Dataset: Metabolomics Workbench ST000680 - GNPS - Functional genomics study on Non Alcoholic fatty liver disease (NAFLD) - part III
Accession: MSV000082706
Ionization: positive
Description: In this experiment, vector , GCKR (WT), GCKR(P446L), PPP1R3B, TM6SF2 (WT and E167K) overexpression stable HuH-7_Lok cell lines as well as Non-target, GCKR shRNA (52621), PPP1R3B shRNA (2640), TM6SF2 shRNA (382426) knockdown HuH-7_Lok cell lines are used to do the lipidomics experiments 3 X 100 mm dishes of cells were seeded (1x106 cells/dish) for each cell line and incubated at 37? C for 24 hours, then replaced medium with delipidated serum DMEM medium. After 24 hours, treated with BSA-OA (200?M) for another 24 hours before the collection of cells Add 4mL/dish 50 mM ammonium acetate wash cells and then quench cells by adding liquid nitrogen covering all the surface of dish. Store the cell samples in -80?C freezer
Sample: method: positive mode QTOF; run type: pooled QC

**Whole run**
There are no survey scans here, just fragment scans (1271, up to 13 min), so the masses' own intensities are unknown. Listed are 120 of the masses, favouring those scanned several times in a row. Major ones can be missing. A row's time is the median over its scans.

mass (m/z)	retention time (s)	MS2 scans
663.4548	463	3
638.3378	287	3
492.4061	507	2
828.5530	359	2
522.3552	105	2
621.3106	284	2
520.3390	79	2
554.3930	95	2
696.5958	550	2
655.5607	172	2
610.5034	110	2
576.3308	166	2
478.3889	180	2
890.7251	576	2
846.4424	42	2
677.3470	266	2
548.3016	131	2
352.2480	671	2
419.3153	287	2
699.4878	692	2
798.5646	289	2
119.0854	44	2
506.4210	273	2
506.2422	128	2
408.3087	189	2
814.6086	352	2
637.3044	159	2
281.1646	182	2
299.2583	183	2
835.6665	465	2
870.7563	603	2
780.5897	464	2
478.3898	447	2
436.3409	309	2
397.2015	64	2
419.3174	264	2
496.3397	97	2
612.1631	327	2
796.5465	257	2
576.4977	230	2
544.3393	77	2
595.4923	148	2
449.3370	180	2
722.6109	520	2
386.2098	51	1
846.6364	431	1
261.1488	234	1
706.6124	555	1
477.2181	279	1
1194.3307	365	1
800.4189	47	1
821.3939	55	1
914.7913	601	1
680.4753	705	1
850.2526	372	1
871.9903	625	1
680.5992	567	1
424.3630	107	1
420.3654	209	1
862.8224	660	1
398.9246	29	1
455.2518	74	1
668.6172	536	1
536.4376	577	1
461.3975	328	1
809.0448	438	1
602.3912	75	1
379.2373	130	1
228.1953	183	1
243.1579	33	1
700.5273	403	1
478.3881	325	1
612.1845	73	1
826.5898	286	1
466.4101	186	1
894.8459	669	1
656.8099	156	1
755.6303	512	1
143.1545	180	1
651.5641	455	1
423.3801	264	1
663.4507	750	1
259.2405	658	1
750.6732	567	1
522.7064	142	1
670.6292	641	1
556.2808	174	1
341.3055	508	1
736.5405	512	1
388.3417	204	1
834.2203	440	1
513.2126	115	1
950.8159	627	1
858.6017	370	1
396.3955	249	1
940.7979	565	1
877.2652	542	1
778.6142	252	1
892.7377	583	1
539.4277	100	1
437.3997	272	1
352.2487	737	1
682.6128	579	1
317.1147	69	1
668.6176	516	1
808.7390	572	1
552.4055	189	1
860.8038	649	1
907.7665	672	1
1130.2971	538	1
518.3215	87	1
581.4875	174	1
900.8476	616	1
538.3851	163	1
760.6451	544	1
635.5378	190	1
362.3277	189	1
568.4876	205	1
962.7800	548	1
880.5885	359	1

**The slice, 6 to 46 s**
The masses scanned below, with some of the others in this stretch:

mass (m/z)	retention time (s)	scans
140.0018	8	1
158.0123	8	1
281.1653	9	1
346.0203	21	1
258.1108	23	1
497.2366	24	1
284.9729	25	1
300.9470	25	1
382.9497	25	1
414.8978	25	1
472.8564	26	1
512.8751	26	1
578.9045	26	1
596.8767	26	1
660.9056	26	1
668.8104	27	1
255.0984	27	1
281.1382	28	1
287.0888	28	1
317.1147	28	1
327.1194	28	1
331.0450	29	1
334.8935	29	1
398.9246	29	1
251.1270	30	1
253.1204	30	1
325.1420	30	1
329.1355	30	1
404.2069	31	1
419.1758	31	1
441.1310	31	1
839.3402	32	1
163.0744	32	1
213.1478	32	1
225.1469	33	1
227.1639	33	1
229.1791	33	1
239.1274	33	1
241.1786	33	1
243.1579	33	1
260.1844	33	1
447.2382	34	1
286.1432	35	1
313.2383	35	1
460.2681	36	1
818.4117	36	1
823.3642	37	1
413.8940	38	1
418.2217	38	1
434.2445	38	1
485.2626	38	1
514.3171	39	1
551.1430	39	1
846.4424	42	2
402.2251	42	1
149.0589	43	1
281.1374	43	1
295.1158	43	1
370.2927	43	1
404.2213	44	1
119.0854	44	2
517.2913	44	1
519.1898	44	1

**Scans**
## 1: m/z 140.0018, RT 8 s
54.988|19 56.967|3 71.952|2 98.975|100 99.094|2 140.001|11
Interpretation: Reads as inorganic or metal-containing ion.

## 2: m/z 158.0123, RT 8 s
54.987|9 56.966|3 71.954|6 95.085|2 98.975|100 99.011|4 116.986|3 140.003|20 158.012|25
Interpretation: Reads as inorganic or metal-containing ion.

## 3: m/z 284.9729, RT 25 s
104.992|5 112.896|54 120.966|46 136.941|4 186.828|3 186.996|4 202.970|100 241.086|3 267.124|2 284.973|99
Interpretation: Reads as inorganic or metal-containing ion.

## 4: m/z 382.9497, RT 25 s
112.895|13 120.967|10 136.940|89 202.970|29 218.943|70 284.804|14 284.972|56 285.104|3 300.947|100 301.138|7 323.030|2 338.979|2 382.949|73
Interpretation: Reads as inorganic or metal-containing ion.

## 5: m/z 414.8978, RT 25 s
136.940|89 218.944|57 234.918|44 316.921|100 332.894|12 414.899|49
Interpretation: Reads as inorganic or metal-containing ion.

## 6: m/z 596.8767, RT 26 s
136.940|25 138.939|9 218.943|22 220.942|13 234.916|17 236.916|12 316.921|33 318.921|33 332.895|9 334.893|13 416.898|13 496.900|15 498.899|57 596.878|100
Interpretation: Reads as inorganic or metal-containing ion.

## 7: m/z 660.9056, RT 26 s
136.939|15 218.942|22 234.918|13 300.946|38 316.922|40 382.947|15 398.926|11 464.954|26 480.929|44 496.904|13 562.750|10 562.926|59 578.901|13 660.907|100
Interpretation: Reads as inorganic or metal-containing ion.

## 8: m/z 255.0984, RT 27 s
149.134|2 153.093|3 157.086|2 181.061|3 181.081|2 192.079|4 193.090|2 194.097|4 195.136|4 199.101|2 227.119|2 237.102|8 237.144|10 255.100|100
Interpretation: No confident formula. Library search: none.

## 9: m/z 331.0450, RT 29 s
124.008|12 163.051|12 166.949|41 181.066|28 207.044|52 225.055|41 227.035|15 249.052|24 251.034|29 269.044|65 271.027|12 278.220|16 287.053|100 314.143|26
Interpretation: Reads as inorganic or metal-containing ion. A better scan would help confirm this.

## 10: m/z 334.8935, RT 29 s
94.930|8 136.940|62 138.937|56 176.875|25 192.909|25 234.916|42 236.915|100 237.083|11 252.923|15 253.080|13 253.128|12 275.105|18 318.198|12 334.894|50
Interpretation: Reads as inorganic or metal-containing ion.

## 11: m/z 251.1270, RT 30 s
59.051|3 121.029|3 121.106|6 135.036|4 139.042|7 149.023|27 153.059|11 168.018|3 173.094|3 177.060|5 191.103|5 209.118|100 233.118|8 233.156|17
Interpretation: Best ion formula, uncertain: C12H20NaO4+. This spectrum alone may not be enough to confirm it.

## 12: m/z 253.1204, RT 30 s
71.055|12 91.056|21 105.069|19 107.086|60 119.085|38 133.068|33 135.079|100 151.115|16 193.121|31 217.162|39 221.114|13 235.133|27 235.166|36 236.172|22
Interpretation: Low-mass fragments fit 119.085 C9H11+, 107.086 C8H11+. No confident formula. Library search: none.

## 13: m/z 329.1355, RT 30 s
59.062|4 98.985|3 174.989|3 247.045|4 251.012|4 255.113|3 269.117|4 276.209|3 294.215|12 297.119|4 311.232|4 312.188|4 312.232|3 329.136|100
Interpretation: Best ion formula, uncertain: C17H22NaO5+.

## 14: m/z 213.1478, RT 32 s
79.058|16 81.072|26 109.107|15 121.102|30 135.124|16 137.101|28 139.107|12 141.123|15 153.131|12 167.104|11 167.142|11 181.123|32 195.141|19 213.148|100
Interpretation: Ion formula C12H21O3+; adduct and structure open.

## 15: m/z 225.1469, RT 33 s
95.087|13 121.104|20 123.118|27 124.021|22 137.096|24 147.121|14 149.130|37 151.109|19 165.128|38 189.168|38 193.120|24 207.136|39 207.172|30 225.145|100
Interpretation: Losses from the precursor: H2O to 207.136, CH4O to 193.120. No confident formula. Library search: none.

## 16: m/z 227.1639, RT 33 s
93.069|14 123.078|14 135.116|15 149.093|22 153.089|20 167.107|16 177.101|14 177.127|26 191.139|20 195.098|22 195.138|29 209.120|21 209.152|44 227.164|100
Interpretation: Ion formula C13H23O3+; adduct and structure open.

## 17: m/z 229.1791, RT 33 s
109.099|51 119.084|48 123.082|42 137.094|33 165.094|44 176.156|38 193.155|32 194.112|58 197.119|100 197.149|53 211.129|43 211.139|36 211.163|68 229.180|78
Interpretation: Best ion formula, uncertain: C13H25O3+. Some main peaks are unassigned, so the spectrum may be mixed.

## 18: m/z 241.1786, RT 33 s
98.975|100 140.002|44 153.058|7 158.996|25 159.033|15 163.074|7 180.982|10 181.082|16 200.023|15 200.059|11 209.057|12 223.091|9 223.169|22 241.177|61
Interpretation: Losses from the precursor: H2O to 223.169. No confident formula. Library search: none.

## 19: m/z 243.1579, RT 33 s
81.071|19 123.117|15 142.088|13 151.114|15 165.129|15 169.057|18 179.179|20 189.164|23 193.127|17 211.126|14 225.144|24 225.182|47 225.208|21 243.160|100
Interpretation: Low-mass fragments fit 123.117 C9H15+. No confident formula. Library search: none.

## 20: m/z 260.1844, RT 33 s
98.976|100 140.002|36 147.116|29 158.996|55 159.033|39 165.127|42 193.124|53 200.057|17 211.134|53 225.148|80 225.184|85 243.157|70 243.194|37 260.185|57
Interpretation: Best ion formula, uncertain: C13H26NO4+. Some main peaks are unassigned, so the spectrum may be mixed.

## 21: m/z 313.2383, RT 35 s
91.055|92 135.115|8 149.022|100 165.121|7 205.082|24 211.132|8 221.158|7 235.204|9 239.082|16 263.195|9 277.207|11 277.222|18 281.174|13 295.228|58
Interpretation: Losses from the precursor: H2O to 295.228. Low-mass fragments fit 91.055 C7H7+. No confident formula. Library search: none.

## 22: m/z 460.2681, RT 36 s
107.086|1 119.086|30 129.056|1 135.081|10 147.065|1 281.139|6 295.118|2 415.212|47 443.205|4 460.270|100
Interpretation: Best ion formula, uncertain: C26H38NO6+.
Assigned peaks: 460.270 precursor; 415.212 C24H31O6+ loss of C2H7N; 281.139 C15H21O5+ loss of C11H17NO; 135.081 C9H11O+; 119.086 C9H11+

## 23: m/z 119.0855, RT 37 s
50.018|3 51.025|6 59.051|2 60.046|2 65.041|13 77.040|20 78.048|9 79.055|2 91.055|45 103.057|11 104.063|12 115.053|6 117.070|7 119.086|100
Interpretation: Best ion formula, uncertain: C9H11+. Possibly formed in the source.

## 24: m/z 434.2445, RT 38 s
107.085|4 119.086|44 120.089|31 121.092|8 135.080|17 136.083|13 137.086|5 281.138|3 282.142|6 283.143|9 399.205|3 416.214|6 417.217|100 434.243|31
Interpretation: Losses from the precursor: NH3 to 417.217. Low-mass fragments fit 119.086 C9H11+. No confident formula. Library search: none.

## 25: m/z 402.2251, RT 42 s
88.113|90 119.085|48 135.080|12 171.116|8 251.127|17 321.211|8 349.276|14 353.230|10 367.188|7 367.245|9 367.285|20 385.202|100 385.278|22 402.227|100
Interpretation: Low-mass fragments fit 119.085 C9H11+, 88.113 C5H14N+. Candidate ion formulas, none certain: C23H32NO5+, score 0.22. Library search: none.

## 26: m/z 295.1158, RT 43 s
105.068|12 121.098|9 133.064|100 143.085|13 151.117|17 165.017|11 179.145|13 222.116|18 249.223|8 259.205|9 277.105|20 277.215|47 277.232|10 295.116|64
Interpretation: Best ion formula, uncertain: C15H19O6+. A better scan would help confirm this.
Assigned peaks: 295.116 precursor; 277.105 C15H17O5+ loss of H2O; 165.017 C8H5O4+ loss of C7H14O2; 143.085 C11H11+ loss of C4H8O6; 133.064 C9H9O+ loss of C6H10O5

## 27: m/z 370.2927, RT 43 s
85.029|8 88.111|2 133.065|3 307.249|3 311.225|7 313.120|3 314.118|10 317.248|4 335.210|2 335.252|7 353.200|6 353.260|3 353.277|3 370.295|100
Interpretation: Best ion formula, uncertain: C21H40NO4+. This spectrum alone may not be enough to confirm it.

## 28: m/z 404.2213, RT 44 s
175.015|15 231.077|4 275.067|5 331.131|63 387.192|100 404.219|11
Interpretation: Reads as metal adduct ion.

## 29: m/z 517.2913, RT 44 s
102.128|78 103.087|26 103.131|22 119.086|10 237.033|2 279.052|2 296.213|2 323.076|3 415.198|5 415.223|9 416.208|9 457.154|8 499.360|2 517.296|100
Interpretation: Low-mass fragments fit 119.086 C9H11+, 103.087 C4H11N2O+, 102.128 C6H16N+. Candidate ion formulas, none certain: C28H41N2O7+, score 0.09. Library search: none.

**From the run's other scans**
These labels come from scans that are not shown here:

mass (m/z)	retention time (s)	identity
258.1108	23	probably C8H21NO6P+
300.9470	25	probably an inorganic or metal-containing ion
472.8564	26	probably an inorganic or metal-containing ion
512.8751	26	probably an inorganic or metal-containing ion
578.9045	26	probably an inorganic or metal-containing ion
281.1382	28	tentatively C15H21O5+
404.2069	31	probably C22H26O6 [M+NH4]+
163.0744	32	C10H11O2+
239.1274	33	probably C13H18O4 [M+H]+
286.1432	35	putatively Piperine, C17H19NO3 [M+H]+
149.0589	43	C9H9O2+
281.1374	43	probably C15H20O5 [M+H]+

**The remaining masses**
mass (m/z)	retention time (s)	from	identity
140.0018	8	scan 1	probably an inorganic or metal-containing ion
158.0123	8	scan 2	probably an inorganic or metal-containing ion
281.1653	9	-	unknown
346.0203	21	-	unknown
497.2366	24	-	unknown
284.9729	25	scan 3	probably an inorganic or metal-containing ion
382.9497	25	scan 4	probably an inorganic or metal-containing ion
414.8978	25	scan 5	probably an inorganic or metal-containing ion
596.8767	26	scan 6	probably an inorganic or metal-containing ion
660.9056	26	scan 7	probably an inorganic or metal-containing ion
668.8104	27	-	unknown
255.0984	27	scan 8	unknown
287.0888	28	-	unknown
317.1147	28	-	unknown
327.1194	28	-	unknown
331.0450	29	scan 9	probably an inorganic or metal-containing ion
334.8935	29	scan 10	probably an inorganic or metal-containing ion
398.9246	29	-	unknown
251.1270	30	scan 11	tentatively C12H20NaO4+
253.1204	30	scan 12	unknown
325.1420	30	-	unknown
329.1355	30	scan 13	tentatively C17H22NaO5+
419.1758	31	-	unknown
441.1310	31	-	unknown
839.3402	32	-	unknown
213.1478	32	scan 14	probably C12H21O3+
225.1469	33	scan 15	unknown
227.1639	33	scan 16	probably C13H23O3+
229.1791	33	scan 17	tentatively C13H25O3+ (the spectrum may be mixed)
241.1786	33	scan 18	unknown
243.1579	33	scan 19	unknown
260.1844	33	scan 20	tentatively C13H26NO4+ (the spectrum may be mixed)
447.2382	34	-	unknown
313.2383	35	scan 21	unknown
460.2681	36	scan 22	tentatively C26H38NO6+
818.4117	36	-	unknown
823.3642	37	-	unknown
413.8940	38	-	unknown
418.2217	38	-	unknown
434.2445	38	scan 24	unknown
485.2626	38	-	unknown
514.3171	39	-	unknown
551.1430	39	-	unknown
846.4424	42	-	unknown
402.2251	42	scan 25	unknown
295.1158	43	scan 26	tentatively C15H19O6+
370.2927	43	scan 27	tentatively C21H40NO4+
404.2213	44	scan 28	probably a metal adduct ion
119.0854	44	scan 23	tentatively C9H11+
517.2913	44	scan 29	unknown
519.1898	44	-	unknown